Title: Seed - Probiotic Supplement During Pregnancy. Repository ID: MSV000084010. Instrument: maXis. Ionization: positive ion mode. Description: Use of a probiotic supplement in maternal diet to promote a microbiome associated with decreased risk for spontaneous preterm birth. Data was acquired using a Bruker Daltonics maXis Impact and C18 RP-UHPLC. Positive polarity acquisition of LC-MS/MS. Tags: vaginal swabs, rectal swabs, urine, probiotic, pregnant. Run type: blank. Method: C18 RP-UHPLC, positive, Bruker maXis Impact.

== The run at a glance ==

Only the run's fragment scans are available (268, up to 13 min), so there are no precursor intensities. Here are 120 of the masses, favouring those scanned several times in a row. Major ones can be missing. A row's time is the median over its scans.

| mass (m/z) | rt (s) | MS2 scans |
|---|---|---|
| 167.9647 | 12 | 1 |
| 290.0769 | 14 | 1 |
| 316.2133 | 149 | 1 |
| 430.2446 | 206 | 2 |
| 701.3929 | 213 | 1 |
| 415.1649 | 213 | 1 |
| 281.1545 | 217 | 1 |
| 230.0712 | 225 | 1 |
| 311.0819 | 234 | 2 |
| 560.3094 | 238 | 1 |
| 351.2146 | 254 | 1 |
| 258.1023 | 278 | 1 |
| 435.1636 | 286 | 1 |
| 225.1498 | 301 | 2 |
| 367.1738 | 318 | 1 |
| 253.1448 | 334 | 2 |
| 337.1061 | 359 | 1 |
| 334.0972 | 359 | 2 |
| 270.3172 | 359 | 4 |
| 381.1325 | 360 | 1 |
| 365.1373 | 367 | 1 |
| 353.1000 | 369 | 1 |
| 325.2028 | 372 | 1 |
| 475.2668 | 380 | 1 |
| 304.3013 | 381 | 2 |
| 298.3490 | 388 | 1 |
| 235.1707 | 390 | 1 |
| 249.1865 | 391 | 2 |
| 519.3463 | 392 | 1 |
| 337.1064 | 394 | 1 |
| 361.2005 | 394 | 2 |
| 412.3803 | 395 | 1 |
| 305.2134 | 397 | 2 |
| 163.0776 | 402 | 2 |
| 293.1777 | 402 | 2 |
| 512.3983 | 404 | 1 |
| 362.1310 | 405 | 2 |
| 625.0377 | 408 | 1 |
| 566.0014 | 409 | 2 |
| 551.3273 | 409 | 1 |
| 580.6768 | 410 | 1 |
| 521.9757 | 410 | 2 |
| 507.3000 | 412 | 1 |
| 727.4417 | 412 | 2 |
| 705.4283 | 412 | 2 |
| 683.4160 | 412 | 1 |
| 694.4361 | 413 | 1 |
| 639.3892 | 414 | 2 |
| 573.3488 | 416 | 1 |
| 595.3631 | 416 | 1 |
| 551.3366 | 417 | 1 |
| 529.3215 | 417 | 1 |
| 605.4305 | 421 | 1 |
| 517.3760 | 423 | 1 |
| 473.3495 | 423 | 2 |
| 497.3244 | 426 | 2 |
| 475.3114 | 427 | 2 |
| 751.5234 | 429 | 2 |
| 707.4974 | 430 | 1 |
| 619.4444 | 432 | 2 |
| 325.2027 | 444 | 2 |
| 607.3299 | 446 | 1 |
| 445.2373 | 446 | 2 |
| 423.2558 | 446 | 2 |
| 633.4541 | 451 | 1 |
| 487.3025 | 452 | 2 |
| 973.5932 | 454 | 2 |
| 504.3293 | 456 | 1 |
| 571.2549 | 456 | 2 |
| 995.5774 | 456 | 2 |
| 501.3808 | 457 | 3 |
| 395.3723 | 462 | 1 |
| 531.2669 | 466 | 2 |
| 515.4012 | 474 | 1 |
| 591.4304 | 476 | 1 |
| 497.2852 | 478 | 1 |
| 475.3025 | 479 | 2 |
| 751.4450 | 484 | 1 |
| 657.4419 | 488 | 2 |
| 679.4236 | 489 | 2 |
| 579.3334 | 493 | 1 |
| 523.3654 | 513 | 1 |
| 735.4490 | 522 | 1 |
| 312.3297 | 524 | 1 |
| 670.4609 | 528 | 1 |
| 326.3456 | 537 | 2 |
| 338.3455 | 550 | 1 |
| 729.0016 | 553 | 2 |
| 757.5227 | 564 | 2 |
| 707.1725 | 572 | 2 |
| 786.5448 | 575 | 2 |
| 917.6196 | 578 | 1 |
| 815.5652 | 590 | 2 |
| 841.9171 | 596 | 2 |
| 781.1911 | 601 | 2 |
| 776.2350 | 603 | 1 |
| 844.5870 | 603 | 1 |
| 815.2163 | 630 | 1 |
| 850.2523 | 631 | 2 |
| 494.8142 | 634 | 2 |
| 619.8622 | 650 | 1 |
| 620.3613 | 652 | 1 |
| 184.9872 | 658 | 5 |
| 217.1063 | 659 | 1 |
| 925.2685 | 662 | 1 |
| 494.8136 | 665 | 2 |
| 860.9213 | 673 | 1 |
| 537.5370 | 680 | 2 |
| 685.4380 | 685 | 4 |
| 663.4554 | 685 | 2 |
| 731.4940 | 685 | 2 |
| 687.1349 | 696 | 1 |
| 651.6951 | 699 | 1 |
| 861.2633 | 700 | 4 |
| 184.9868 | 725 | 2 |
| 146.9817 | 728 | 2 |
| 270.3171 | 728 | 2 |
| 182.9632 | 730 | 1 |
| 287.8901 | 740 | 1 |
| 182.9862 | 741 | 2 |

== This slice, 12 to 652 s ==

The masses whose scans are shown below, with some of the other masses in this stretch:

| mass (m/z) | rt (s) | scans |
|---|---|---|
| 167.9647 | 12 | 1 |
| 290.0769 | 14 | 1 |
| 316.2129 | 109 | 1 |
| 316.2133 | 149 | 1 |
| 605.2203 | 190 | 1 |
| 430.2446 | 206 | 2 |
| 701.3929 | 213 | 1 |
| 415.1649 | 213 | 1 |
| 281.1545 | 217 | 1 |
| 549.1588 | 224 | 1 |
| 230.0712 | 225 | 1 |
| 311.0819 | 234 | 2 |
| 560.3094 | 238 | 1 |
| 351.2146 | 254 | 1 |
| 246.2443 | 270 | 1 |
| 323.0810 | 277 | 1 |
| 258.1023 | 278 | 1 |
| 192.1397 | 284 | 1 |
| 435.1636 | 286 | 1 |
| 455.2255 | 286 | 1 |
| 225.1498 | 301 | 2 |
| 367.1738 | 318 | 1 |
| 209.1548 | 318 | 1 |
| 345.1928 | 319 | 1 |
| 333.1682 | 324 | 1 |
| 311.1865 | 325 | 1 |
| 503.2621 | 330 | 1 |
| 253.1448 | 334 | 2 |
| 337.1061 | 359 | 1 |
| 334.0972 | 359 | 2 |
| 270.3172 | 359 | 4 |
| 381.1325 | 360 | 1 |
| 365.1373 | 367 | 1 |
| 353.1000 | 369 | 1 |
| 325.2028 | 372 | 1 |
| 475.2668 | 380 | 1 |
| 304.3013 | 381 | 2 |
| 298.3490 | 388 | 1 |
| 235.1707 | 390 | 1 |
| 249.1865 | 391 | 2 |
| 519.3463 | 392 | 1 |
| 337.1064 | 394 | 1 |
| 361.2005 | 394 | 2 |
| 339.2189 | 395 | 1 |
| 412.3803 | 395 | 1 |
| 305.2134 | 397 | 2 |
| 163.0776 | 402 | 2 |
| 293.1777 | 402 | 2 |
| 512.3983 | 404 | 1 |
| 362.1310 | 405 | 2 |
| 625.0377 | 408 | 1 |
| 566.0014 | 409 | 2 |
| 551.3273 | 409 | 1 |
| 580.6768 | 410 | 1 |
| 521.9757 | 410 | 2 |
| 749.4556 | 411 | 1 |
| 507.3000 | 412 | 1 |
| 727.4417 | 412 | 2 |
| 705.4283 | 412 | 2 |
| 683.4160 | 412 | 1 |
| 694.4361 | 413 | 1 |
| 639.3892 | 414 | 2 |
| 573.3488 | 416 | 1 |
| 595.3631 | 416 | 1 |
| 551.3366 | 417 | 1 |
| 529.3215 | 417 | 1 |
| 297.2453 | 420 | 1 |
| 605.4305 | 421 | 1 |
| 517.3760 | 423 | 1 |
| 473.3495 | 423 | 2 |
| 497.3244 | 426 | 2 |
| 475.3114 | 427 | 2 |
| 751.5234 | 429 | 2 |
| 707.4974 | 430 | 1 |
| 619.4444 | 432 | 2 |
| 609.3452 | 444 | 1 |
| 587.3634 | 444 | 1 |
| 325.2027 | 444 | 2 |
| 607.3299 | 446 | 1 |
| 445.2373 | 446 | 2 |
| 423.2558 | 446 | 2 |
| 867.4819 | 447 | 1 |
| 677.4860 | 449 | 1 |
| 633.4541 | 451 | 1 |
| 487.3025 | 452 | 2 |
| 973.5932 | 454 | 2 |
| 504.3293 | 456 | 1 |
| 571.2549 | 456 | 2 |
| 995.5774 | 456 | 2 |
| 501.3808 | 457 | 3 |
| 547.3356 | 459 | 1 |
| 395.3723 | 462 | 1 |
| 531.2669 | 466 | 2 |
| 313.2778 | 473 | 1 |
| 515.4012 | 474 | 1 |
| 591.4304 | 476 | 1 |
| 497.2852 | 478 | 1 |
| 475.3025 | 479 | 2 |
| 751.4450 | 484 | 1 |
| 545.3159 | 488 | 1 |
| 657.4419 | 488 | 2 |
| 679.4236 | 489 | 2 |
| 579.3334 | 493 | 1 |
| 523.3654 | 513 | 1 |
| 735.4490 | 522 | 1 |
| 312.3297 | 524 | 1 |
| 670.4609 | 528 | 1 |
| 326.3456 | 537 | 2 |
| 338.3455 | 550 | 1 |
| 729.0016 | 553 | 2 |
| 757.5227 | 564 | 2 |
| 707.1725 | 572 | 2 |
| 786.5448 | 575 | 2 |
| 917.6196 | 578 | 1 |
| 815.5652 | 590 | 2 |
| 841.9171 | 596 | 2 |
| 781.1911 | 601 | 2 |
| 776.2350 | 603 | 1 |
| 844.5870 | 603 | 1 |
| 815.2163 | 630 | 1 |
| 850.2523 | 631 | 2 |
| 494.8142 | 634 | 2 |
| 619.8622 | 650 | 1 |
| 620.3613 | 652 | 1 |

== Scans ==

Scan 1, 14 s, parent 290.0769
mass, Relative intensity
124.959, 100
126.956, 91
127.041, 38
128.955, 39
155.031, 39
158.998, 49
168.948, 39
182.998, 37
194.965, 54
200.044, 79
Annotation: Likely metal adduct ion. Estimated probability 0.60.

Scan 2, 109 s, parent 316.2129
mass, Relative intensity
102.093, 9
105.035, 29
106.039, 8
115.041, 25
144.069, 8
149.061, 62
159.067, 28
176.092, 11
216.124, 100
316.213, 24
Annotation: [M+H]+ of C16H29NO5; a weak lead is COC(=O)CCC(=O)OCCN1C(C)(C)CC(O)CC1(C)C or something close to it. Estimated probability 0.52.
Chance of each structure for C16H29NO5 [M+H]+: 0.41 COC(=O)CCC(=O)OCCN1C(C)(C)CC(O)CC1(C)C; 0.07 C=C(CC(=O)OC)OOCCN1C(C)(C)CC(O)CC1(C)C; 0.05 COC(=O)CCC(=O)OCCN1C(C)(C)CCC(O)C1(C)C; 0.47 other
Assigned peaks: 102.093 C5H12NO+; 105.035 C7H5O+; 115.041 C5H7O3+; 149.061 C9H9O2+; 159.067 C7H11O4+; 176.092 C7H14NO4+; 216.124 C10H18NO4+; 316.213 precursor

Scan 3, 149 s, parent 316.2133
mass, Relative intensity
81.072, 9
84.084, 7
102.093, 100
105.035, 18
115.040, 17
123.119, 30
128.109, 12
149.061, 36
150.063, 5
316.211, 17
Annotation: A weak lead: CAR 9:1;O, C16H29NO5, [M+H]+. This scan alone may not settle the call. Estimated probability 0.64.
Assigned peaks: 102.093 C5H12NO+; 105.035 C7H5O+; 115.040 C5H7O3+; 149.061 C9H9O2+; 316.211 precursor

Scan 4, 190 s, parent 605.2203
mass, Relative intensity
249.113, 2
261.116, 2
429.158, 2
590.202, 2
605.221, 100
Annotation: [M+Na]+ of C28H38O13: Lyoniresinol 9'-glucoside, COc1cc(C2c3c(cc(OC)c(O)c3OC)CC(CO)C2COC2OC(CO)C(O)C(O)C2O)cc(OC)c1O, or an isomer much like it. Estimated probability 0.90.

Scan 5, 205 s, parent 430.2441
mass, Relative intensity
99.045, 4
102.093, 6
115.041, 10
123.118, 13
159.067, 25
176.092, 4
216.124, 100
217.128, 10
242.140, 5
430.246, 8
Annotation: [M+H]+ of C21H35NO8, probably COC(=O)CCC(=O)OCCN1C(C)(C)CC(OC(=O)CCC(=O)OC)CC1(C)C. Estimated probability 0.78. Likely class: Carboxylic acids and derivatives.
Chance of each structure for C21H35NO8 [M+H]+: 0.78 COC(=O)CCC(=O)OCCN1C(C)(C)CC(OC(=O)CCC(=O)OC)CC1(C)C; 0.22 other
Assigned peaks: 102.093 C5H12NO+; 115.041 C5H7O3+ from *C(=O)CCC(=O)OC; 123.118 C9H15+; 159.067 C7H11O4+ from *CCOC(=O)CCC(=O)OC; 176.092 C7H14NO4+; 216.124 C10H18NO4+; 242.140 C12H20NO4+; 430.246 precursor

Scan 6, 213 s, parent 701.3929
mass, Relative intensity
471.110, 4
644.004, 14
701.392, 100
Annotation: Composition C30H62NaO16+; not identified further. Another ion of the same compound would help confirm this.

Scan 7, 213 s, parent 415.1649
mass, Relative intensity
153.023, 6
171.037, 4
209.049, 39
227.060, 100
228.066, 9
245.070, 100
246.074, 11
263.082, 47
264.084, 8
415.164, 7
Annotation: Likely metal adduct ion. This scan alone may not settle the call. Estimated probability 0.77.

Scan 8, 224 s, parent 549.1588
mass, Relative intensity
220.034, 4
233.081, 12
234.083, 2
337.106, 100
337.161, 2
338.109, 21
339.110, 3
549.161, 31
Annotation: [M+Na]+ of C24H30O13; a weak lead is COc1cc(C(=O)OCC2OC(Oc3cc(OC)c(OC)c(OC)c3)C(O)C(O)C2O)cc(OC)c1O or something close to it. Estimated probability 0.52. Likely class: Tannins. Another ion of the same compound would help confirm this.
Assigned peaks: 337.106 C18H18NaO5+; 549.161 precursor

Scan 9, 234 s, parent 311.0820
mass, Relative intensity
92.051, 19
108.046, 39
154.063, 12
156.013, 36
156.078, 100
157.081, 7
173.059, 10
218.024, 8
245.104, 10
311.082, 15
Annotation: [M+H]+ of C12H14N4O4S, probably Sulfadimethoxine, COc1cc(NS(=O)(=O)c2ccc(N)cc2)nc(OC)n1. Estimated probability 0.79. Likely class: Benzene and substituted derivatives.
Chance of each structure for C12H14N4O4S [M+H]+: 0.79 Sulfadimethoxine, COc1cc(NS(=O)(=O)c2ccc(N)cc2)nc(OC)n1; 0.09 sulphamoprine, COc1cc(OC)nc(NS(=O)(=O)c2ccc(N)cc2)n1; 0.05 Sulfadoxine, COc1ncnc(NS(=O)(=O)c2ccc(N)cc2)c1OC; 0.07 other
Assigned peaks: 108.046 C6H6NO+; 156.013 C6H6NO2S+ from *S(=O)(=O)c1ccc(N)cc1; 156.078 C6H10N3O2+ from *Nc1cc(OC)nc(OC)n1; 218.024 C6H8N3O4S+ from *S(=O)(=O)Nc1cc(OC)nc(OC)n1; 245.104 C12H13N4O2+ (loss of H2O2S); 311.082 precursor

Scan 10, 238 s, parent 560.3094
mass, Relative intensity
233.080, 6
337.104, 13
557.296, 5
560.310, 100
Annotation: Composition C27H46NO11+; not identified further. This scan alone may not settle the call. Estimated probability 0.93.
Assigned peaks: 233.080 C13H13O4+; 560.310 precursor

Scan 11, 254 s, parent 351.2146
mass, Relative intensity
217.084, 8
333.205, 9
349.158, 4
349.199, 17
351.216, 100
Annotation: Best ion formula, uncertain: C18H32NaO5+. This scan alone may not settle the call.

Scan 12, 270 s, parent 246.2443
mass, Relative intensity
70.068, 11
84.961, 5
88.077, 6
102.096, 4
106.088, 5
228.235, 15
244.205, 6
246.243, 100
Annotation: Composition C14H32NO2+; not identified further. This scan alone may not settle the call. Estimated probability 0.97.
Assigned peaks: 88.077 C4H10NO+; 106.088 C4H12NO2+; 228.235 C14H30NO+ (loss of H2O); 246.243 precursor

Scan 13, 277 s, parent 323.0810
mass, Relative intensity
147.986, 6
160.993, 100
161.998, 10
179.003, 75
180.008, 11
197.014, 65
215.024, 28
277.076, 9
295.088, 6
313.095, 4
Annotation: Likely metal adduct ion. Estimated probability 0.71.

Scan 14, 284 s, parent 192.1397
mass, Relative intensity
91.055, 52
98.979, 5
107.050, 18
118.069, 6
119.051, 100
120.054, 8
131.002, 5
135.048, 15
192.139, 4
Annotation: Composition C12H18NO+; not identified further. Estimated probability 1.00. Likely class: Benzene and substituted derivatives.
Assigned peaks: 91.055 C7H7+; 107.050 C7H7O+ (loss of C5H11N); 119.051 C8H7O+ (loss of C4H11N); 192.139 precursor

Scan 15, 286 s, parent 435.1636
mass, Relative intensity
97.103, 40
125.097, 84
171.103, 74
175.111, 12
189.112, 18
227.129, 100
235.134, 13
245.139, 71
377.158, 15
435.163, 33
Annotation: Best ion formula, uncertain: C20H28NaO9+. This scan alone may not settle the call. Estimated probability 0.74.
Assigned peaks: 97.103 C7H13+; 125.097 C8H13O+; 171.103 C9H15O3+; 189.112 C9H17O4+; 227.129 C12H19O4+; 235.134 C14H19O3+; 435.163 precursor

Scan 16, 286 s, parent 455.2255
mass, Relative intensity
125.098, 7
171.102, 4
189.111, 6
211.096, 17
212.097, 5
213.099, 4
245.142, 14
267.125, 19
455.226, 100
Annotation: Best ion formula, uncertain: C21H36NaO9+.
Assigned peaks: 125.098 C8H13O+; 171.102 C9H15O3+; 189.111 C9H17O4+; 245.142 C12H21O5+; 267.125 C14H19O5+; 455.226 precursor

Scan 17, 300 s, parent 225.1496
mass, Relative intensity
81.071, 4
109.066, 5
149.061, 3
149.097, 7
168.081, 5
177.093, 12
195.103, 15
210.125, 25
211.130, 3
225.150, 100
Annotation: Likely formula C13H20O3 ([M+H]+, ion C13H21O3+). Estimated probability 0.96. Likely class: Pyrans.
Assigned peaks: 81.071 C6H9+; 109.066 C7H9O+; 149.097 C10H13O+ (loss of C3H8O2); 177.093 C11H13O2+; 195.103 C11H15O3+ (loss of C2H6); 225.150 precursor

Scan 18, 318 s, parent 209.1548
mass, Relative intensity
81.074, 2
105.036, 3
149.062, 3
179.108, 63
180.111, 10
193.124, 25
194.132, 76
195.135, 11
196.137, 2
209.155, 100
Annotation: Formula candidates: C13H21O2+, score 0.62. Under C13H21O2+: assigned product ions: 193.124 C12H17O2+, 179.108 C11H15O2+.

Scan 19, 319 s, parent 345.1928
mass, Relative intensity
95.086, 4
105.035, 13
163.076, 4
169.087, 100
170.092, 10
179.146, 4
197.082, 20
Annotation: Best ion formula, uncertain: C17H29O7+. Estimated probability 0.66.
Assigned peaks: 105.035 C7H5O+; 169.087 C9H13O3+; 197.082 C10H13O4+

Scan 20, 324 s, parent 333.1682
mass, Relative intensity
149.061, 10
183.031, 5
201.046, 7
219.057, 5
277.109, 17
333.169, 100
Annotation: Composition C17H26NaO5+; not identified further. Another ion of the same compound would help confirm this.

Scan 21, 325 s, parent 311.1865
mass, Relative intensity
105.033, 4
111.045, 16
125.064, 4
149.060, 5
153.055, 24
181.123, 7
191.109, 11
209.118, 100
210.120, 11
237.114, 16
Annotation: Likely formula C17H26O5 ([M+H]+, ion C17H27O5+). Estimated probability 0.90.
Assigned peaks: 111.045 C6H7O2+; 149.060 C9H9O2+; 153.055 C8H9O3+; 181.123 C11H17O2+; 191.109 C12H15O2+; 209.118 C12H17O3+; 237.114 C13H17O4+ (loss of C4H10O)

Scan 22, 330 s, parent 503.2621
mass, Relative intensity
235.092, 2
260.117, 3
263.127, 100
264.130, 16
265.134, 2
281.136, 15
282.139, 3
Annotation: Composition C26H40NaO8+; not identified further. Estimated probability 0.96.

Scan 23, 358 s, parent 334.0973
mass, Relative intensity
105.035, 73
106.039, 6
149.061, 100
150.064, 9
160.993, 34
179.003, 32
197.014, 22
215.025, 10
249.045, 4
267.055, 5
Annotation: Unassigned.

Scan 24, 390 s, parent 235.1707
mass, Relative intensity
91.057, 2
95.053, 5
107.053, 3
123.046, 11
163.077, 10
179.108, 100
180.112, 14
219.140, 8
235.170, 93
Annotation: [M+H]+ of C15H22O2, probably 3,5-Ditert-butyl-4-hydroxybenzaldehyde, CC(C)(C)c1cc(C=O)cc(C(C)(C)C)c1O. Estimated probability 0.90.
Chance of each structure for C15H22O2 [M+H]+: 0.90 3,5-Ditert-butyl-4-hydroxybenzaldehyde, CC(C)(C)c1cc(C=O)cc(C(C)(C)C)c1O; 0.05 3,5-Di-tert-butylsalicylaldehyde, CC(C)(C)c1cc(C=O)c(O)c(C(C)(C)C)c1; 0.05 other
Assigned peaks: 123.046 C7H7O2+; 163.077 C10H11O2+ (loss of C5H12); 179.108 C11H15O2+ from *c1cc(C=O)cc(C(C)(C)C)c1O; 219.140 C14H19O2+ (loss of CH4); 235.170 precursor

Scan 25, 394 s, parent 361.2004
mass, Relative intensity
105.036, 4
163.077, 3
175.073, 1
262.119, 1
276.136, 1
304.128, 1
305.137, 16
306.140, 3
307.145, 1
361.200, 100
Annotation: Best ion formula, uncertain: C19H30NaO5+. Estimated probability 0.61.
Assigned peaks: 105.036 C7H5O+; 163.077 C10H11O2+; 175.073 C9H12NaO2+; 305.137 C15H22NaO5+ (loss of C4H8); 361.200 precursor

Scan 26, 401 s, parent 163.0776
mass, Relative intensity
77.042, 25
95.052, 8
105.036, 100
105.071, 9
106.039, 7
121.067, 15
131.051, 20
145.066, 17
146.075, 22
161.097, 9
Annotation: Composition C10H11O2+; not identified further. This scan alone may not settle the call. Some main peaks are unassigned, so the spectrum may be mixed.

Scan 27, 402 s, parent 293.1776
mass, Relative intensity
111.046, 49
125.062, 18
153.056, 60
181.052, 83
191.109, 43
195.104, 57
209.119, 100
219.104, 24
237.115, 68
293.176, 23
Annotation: Likely formula C17H24O4 ([M+H]+, ion C17H25O4+). Estimated probability 0.81.
Assigned peaks: 111.046 C6H7O2+; 125.062 C7H9O2+; 153.056 C8H9O3+; 181.052 C9H9O4+; 191.109 C12H15O2+; 195.104 C11H15O3+ (loss of C6H10O); 209.119 C12H17O3+ (loss of C5H8O); 219.104 C13H15O3+ (loss of C4H10O); 237.115 C13H17O4+ (loss of C4H8); 293.176 precursor

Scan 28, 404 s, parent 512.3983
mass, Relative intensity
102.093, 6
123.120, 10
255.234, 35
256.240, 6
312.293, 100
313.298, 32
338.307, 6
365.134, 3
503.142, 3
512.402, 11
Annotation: Best ion formula, uncertain: C29H54NO6+. This scan alone may not settle the call. Estimated probability 0.65.
Chance of each structure for C29H53NO6 [M+H]+: 0.11 CCCCCCCCCCCCCC(=O)OCCN1C(C)(C)CC(OC(=O)CCC(=O)O)CC1(C)C (in silico); 0.89 other
Assigned peaks: 102.093 C5H12NO+; 255.234 C16H31O2+; 312.293 C19H38NO2+; 338.307 C21H40NO2+

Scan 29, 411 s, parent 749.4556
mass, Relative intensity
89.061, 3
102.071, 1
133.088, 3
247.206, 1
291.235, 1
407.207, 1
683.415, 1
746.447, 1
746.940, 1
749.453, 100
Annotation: Low-mass fragments fit 89.061 C4H9O2+. Possible markers: 89.061 (polyethylene glycol unit).

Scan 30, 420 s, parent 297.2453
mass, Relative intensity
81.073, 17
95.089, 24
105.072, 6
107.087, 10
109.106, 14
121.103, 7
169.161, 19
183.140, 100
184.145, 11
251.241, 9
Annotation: Best ion formula, uncertain: C18H33O3+. Estimated probability 0.90.
Assigned peaks: 107.087 C8H11+; 183.140 C11H19O2+

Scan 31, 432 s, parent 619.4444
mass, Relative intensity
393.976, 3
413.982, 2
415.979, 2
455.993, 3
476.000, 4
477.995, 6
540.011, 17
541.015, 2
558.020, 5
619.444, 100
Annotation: Best ion formula, uncertain: C31H64NaO10+. Another ion of the same compound would help confirm this.

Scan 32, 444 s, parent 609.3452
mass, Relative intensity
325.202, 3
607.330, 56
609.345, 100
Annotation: Best ion formula, uncertain: C34H50NaO8+.

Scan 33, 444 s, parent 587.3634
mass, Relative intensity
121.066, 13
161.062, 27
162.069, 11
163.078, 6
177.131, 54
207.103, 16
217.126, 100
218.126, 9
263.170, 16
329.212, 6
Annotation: Best ion formula, uncertain: C34H51O8+. This scan alone may not settle the call. Some main peaks are unassigned, so the spectrum may be mixed.

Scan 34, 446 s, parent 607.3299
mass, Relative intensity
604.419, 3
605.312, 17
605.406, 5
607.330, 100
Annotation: Best ion formula, uncertain: C34H48NaO8+. This scan alone may not settle the call.

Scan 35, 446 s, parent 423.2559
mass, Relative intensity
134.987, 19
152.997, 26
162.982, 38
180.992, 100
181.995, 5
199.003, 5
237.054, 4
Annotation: Best ion formula, uncertain: C20H40O7P+. This scan alone may not settle the call. Some main peaks are unassigned, so the spectrum may be mixed.

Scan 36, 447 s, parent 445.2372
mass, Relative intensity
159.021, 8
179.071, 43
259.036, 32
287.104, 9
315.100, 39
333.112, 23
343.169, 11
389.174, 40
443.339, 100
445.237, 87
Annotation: Best ion formula, uncertain: C20H39NaO7P+. This scan alone may not settle the call. Estimated probability 0.81.
Assigned peaks: 179.071 C10H11O3+; 259.036 C8H13NaO6P+; 287.104 C11H21NaO5P+; 315.100 C12H21NaO6P+; 333.112 C12H23NaO7P+; 389.174 C16H31NaO7P+ (loss of C4H8); 445.237 precursor

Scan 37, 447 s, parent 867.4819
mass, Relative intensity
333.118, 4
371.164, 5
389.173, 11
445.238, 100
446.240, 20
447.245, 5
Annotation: Best ion formula, uncertain: C40H78NaO14P2+. Estimated probability 0.73.

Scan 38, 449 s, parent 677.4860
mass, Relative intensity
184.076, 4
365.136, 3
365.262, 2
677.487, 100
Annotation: Best ion formula, uncertain: C35H70N2O8P+.
Assigned peaks: 184.076 C12H10NO+; 677.487 precursor

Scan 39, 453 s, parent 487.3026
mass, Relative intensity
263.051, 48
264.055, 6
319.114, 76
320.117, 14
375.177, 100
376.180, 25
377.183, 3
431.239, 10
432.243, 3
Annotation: Tentatively CC(C)(C)c1cc2c(c(C(C)(C)C)c1)OP(=O)(O)Oc1c(cc(C(C)(C)C)cc1C(C)(C)C)C2 (C29H43O4P, [M+H]+).

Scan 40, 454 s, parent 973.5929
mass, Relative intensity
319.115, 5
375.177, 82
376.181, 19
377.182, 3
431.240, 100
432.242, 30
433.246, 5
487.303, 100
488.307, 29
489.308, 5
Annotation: Appears at about the same time as scan 39, and together they fit one molecule, C29H43O4P, as [M+H]+ there and [2M+H]+ here. So this ion is probably C58H87O8P2+.

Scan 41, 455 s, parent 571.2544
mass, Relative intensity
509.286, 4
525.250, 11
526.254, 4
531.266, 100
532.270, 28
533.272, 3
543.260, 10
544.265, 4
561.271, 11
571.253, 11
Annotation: Neutral losses: CO to 543.260, CH2O2 to 525.250. Formula candidates: C29H40NaO10+, score 0.15.

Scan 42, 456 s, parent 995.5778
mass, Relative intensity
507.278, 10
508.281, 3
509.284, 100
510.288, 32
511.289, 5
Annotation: Appears at about the same time as scan 39, and together they fit one molecule, C29H43O4P, as [M+H]+ there and [2M+Na]+ here. So this ion is probably C58H86NaO8P2+.

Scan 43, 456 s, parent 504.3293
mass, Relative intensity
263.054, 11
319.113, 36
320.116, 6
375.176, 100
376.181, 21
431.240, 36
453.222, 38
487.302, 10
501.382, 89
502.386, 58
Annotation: Elutes with scan 39, and together they fit one molecule, C29H43O4P, as [M+H]+ there and [M+NH4]+ here. So this ion is probably C29H47NO4P+.

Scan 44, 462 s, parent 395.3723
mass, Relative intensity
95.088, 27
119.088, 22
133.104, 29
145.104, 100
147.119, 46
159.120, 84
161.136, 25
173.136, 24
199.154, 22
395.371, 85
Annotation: Best ion formula, uncertain: C29H47+. This scan alone may not settle the call. Some main peaks are unassigned, so the spectrum may be mixed.

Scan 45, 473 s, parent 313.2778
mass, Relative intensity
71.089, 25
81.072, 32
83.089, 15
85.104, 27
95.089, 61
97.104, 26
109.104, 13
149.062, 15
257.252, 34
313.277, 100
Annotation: Composition C19H37O3+; not identified further. This scan alone may not settle the call. Some main peaks are unassigned, so the spectrum may be mixed.

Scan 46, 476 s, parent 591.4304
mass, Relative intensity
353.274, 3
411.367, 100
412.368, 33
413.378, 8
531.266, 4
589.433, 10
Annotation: Likely formula C35H58O7 ([M+H]+, ion C35H59O7+). This scan alone may not settle the call. Estimated probability 0.85.
Chance of each structure for C35H58O7 [M+H]+: 0.38 CCC(CCC(C)C1CCC2C3C(=O)C=C4CC(OC5OC(CO)C(O)C(O)C5O)CCC4(C)C3CCC12C)C(C)C; 0.62 other
Assigned peaks: 411.367 C29H47O+; 413.378 C29H49O+

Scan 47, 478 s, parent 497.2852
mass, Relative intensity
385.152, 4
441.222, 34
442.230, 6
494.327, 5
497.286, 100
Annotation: Likely formula C28H43O4P ([M+Na]+, ion C28H43NaO4P+). Estimated probability 0.85. Likely class: Organic phosphoric acids and derivatives. Another ion of the same compound would help confirm this.
Assigned peaks: 385.152 C20H27NaO4P+; 441.222 C24H35NaO4P+ (loss of C4H8)

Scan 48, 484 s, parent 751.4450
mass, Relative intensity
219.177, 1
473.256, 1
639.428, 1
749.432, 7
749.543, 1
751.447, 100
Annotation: Formula candidates: C44H63O10+, score 0.10.

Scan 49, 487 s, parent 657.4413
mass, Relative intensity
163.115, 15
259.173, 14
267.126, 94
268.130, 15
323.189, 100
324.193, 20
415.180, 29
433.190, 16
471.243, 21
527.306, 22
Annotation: Tentatively CC(C)(C)c1cc(CCC(=O)OCC(CO)(CO)COC(=O)CCc2cc(C(C)(C)C)c(O)c(C(C)(C)C)c2)cc(C(C)(C)C)c1O (C39H60O8, [M+H]+). Estimated probability 0.65. Likely class: Benzene and substituted derivatives.
Chance of each structure for C39H60O8 [M+H]+: 0.65 CC(C)(C)c1cc(CCC(=O)OCC(CO)(CO)COC(=O)CCc2cc(C(C)(C)C)c(O)c(C(C)(C)C)c2)cc(C(C)(C)C)c1O; 0.07 CC(C)(C)c1cc(CCC(=O)OCC(C)(COC(=O)CCc2cc(C(C)(C)C)c(O)c(C(C)(C)C)c2)C(O)O)cc(C(C)(C)C)c1O; 0.28 other
Assigned peaks: 323.189 C18H27O5+; 415.180 C23H27O7+; 433.190 C23H29O8+; 471.243 C27H35O7+; 527.306 C31H43O7+

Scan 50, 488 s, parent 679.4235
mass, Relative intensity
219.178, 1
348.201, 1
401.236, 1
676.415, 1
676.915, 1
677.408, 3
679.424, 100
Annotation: Appears at about the same time as scan 49, and the two masses fit one molecule, C39H60O8, as [M+H]+ there and [M+Na]+ here. The ion is then C39H60NaO8+.

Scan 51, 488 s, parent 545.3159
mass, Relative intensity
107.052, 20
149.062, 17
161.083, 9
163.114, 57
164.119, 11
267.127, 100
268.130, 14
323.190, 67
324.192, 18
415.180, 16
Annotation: Formula candidates: C29H45N4O4S+, score 0.10.

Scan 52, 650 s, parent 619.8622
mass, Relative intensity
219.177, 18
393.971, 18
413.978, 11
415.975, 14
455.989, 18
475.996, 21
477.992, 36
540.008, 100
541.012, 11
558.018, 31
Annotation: Likely inorganic or metal-containing ion. Estimated probability 0.80.

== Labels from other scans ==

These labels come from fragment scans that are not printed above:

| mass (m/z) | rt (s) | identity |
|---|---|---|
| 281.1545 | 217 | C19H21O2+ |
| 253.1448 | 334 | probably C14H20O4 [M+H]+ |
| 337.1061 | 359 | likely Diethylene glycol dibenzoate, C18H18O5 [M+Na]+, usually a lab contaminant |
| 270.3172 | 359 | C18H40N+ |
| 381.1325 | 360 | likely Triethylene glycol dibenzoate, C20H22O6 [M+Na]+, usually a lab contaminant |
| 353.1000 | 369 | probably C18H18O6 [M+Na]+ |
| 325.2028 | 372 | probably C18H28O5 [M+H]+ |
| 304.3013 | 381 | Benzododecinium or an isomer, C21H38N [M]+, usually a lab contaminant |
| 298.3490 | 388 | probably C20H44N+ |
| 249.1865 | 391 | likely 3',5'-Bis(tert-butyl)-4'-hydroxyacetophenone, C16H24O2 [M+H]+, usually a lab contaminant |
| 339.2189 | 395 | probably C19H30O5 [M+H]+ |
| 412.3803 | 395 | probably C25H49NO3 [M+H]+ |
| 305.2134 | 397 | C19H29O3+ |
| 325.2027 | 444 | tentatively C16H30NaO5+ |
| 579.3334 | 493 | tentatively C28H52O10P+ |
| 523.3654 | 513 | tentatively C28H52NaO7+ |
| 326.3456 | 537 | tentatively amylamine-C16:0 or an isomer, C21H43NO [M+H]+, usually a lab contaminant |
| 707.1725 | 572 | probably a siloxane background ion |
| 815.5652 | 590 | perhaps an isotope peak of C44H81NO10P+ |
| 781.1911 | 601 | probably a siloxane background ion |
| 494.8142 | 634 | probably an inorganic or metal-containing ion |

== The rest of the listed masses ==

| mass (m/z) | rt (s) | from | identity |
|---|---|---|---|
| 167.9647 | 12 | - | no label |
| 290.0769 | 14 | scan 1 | probably a metal adduct ion |
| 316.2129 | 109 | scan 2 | tentatively COC(=O)CCC(=O)OCCN1C(C)(C)CC(O)CC1(C)C or an isomer, C16H29NO5 [M+H]+, usually a lab contaminant |
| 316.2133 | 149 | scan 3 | tentatively CAR 9:1;O, C16H29NO5 [M+H]+ |
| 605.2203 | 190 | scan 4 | Lyoniresinol 9'-glucoside or an isomer, C28H38O13 [M+Na]+ |
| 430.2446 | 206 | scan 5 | likely COC(=O)CCC(=O)OCCN1C(C)(C)CC(OC(=O)CCC(=O)OC)CC1(C)C, C21H35NO8 [M+H]+, usually a lab contaminant |
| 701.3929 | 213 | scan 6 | probably C30H62NaO16+ |
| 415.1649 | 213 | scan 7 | probably a metal adduct ion |
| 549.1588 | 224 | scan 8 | tentatively COc1cc(C(=O)OCC2OC(Oc3cc(OC)c(OC)c(OC)c3)C(O)C(O)C2O)cc(OC)c1O or an isomer, C24H30O13 [M+Na]+ |
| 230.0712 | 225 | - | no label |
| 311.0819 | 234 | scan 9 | likely Sulfadimethoxine, C12H14N4O4S [M+H]+, often an added standard |
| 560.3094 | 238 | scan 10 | probably C27H46NO11+ |
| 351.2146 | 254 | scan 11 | tentatively C18H32NaO5+ |
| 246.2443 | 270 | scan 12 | probably C14H32NO2+ |
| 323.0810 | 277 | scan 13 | probably a metal adduct ion |
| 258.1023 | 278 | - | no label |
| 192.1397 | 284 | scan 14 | C12H18NO+ |
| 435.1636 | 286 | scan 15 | tentatively C20H28NaO9+ |
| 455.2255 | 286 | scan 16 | tentatively C21H36NaO9+ |
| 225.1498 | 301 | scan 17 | probably C13H20O3 [M+H]+ |
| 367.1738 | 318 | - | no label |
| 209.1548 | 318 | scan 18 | no label |
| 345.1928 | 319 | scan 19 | tentatively C17H29O7+ |
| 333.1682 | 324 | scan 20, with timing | probably [M+Na]+ of the molecule that gives 311.1865 (C17H26O5) |
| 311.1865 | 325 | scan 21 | probably C17H26O5 [M+H]+ |
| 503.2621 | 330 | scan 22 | C26H40NaO8+ |
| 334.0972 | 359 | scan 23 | no label |
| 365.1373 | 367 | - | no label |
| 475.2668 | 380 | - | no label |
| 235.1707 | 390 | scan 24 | likely 3,5-Ditert-butyl-4-hydroxybenzaldehyde, C15H22O2 [M+H]+, usually a lab contaminant |
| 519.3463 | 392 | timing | probably [2M+Na]+ of the molecule that gives 249.1865 (likely 3',5'-Bis(tert-butyl)-4'-hydroxyacetophenone), usually a lab contaminant |
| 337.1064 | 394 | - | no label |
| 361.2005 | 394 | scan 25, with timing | probably [M+Na]+ of the molecule that gives 339.2189 (C19H30O5) |
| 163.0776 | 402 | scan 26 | probably C10H11O2+ (the spectrum may be mixed) |
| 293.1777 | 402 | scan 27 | probably C17H24O4 [M+H]+ |
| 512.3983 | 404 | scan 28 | tentatively C29H54NO6+ |
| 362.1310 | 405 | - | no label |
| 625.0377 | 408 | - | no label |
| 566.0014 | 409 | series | probably a PEG-type polymer or detergent, in a series 44.026 Da apart in neutral mass |
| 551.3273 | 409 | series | probably a PEG-type polymer or detergent, in a series 44.026 Da apart in neutral mass |
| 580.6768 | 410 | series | probably a PEG-type polymer or detergent, in a series 44.026 Da apart in neutral mass |
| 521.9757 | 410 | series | probably a PEG-type polymer or detergent, in a series 44.026 Da apart in neutral mass |
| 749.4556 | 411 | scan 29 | no label |
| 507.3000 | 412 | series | probably a PEG-type polymer or detergent, in a series 44.026 Da apart in neutral mass |
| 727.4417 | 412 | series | probably a PEG-type polymer or detergent, in a series 44.026 Da apart in neutral mass |
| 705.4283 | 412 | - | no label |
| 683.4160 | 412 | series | probably a PEG-type polymer or detergent, in a series 44.026 Da apart in neutral mass |
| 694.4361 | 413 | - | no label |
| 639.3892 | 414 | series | probably a PEG-type polymer or detergent, in a series 44.026 Da apart in neutral mass |
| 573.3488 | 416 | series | probably a PEG-type polymer or detergent, in a series 44.026 Da apart in neutral mass |
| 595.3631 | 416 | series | probably a PEG-type polymer or detergent, in a series 44.026 Da apart in neutral mass |
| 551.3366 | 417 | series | probably a PEG-type polymer or detergent, in a series 44.026 Da apart in neutral mass |
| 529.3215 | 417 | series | probably a PEG-type polymer or detergent, in a series 44.026 Da apart in neutral mass |
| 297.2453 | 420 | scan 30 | tentatively C18H33O3+ |
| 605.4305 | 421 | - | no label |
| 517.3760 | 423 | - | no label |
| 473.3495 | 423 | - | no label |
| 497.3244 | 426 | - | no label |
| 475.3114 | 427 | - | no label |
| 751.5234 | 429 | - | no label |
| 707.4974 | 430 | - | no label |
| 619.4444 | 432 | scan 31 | tentatively C31H64NaO10+ |
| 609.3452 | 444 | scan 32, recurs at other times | tentatively C34H50NaO8+ (perhaps background, or a peak's tail) |
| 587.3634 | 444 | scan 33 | tentatively C34H51O8+ (the spectrum may be mixed) |
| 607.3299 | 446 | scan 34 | tentatively C34H48NaO8+ |
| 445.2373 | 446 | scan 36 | tentatively C20H39NaO7P+ |
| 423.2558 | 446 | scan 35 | tentatively C20H40O7P+ (the spectrum may be mixed) |
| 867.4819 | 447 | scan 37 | tentatively C40H78NaO14P2+ |
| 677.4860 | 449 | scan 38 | tentatively C35H70N2O8P+ |
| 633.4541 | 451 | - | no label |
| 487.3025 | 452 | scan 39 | tentatively CC(C)(C)c1cc2c(c(C(C)(C)C)c1)OP(=O)(O)Oc1c(cc(C(C)(C)C)cc1C(C)(C)C)C2, C29H43O4P [M+H]+, usually a lab contaminant |
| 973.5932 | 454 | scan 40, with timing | probably [2M+H]+ of the molecule that gives 487.3025 (C29H43O4P), usually a lab contaminant |
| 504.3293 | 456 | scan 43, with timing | probably [M+NH4]+ of the molecule that gives 487.3025 (C29H43O4P), usually a lab contaminant |
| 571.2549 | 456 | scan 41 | no label |
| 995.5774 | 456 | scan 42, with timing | probably [2M+Na]+ of the molecule that gives 487.3025 (C29H43O4P), usually a lab contaminant |
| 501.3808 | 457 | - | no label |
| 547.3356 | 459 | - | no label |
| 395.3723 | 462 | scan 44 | tentatively C29H47+ (the spectrum may be mixed) |
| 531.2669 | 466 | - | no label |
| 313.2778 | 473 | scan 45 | probably C19H37O3+ (the spectrum may be mixed) |
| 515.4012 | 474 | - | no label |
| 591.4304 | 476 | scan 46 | probably C35H58O7 [M+H]+ |
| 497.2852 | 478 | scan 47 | probably C28H43O4P [M+Na]+ |
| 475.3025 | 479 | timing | probably [M+H]+ of the molecule that gives 497.2852 (C28H43O4P) |
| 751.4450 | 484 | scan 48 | no label |
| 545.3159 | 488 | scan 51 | no label |
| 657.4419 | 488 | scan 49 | tentatively CC(C)(C)c1cc(CCC(=O)OCC(CO)(CO)COC(=O)CCc2cc(C(C)(C)C)c(O)c(C(C)(C)C)c2)cc(C(C)(C)C)c1O, C39H60O8 [M+H]+, usually a lab contaminant |
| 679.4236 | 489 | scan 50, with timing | probably [M+Na]+ of the molecule that gives 657.4419 (C39H60O8), usually a lab contaminant |
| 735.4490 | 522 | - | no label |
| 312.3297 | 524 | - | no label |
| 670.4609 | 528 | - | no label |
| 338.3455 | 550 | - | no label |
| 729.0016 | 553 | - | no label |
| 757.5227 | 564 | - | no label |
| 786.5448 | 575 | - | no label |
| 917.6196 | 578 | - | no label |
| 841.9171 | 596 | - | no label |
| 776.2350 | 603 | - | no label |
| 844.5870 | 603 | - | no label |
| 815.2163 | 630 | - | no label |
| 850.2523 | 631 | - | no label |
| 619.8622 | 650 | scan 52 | probably an inorganic or metal-containing ion |
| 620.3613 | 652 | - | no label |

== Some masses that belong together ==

- At 325 s, 2 masses probably come from one molecule, C17H26O5: 311.1865 [M+H]+ and 333.1682 [M+Na]+.
- At 391 s, 2 masses probably come from one molecule, likely 3',5'-Bis(tert-butyl)-4'-hydroxyacetophenone (C16H24O2), usually a lab contaminant: 249.1865 [M+H]+ and 519.3463 [2M+Na]+.
- At 395 s, 2 masses probably come from one molecule, C19H30O5: 339.2189 [M+H]+ and 361.2005 [M+Na]+.
- At 452 s, 4 masses probably come from one molecule, tentatively CC(C)(C)c1cc2c(c(C(C)(C)C)c1)OP(=O)(O)Oc1c(cc(C(C)(C)C)cc1C(C)(C)C)C2 (C29H43O4P), usually a lab contaminant: 487.3025 [M+H]+, 504.3293 [M+NH4]+, 973.5932 [2M+H]+ and 995.5774 [2M+Na]+.
- At 478 s, 2 masses probably come from one molecule, C28H43O4P: 497.2852 [M+Na]+ and 475.3025 [M+H]+.
- At 488 s, 2 masses probably come from one molecule, tentatively CC(C)(C)c1cc(CCC(=O)OCC(CO)(CO)COC(=O)CCc2cc(C(C)(C)C)c(O)c(C(C)(C)C)c2)cc(C(C)(C)C)c1O (C39H60O8), usually a lab contaminant: 657.4419 [M+H]+ and 679.4236 [M+Na]+.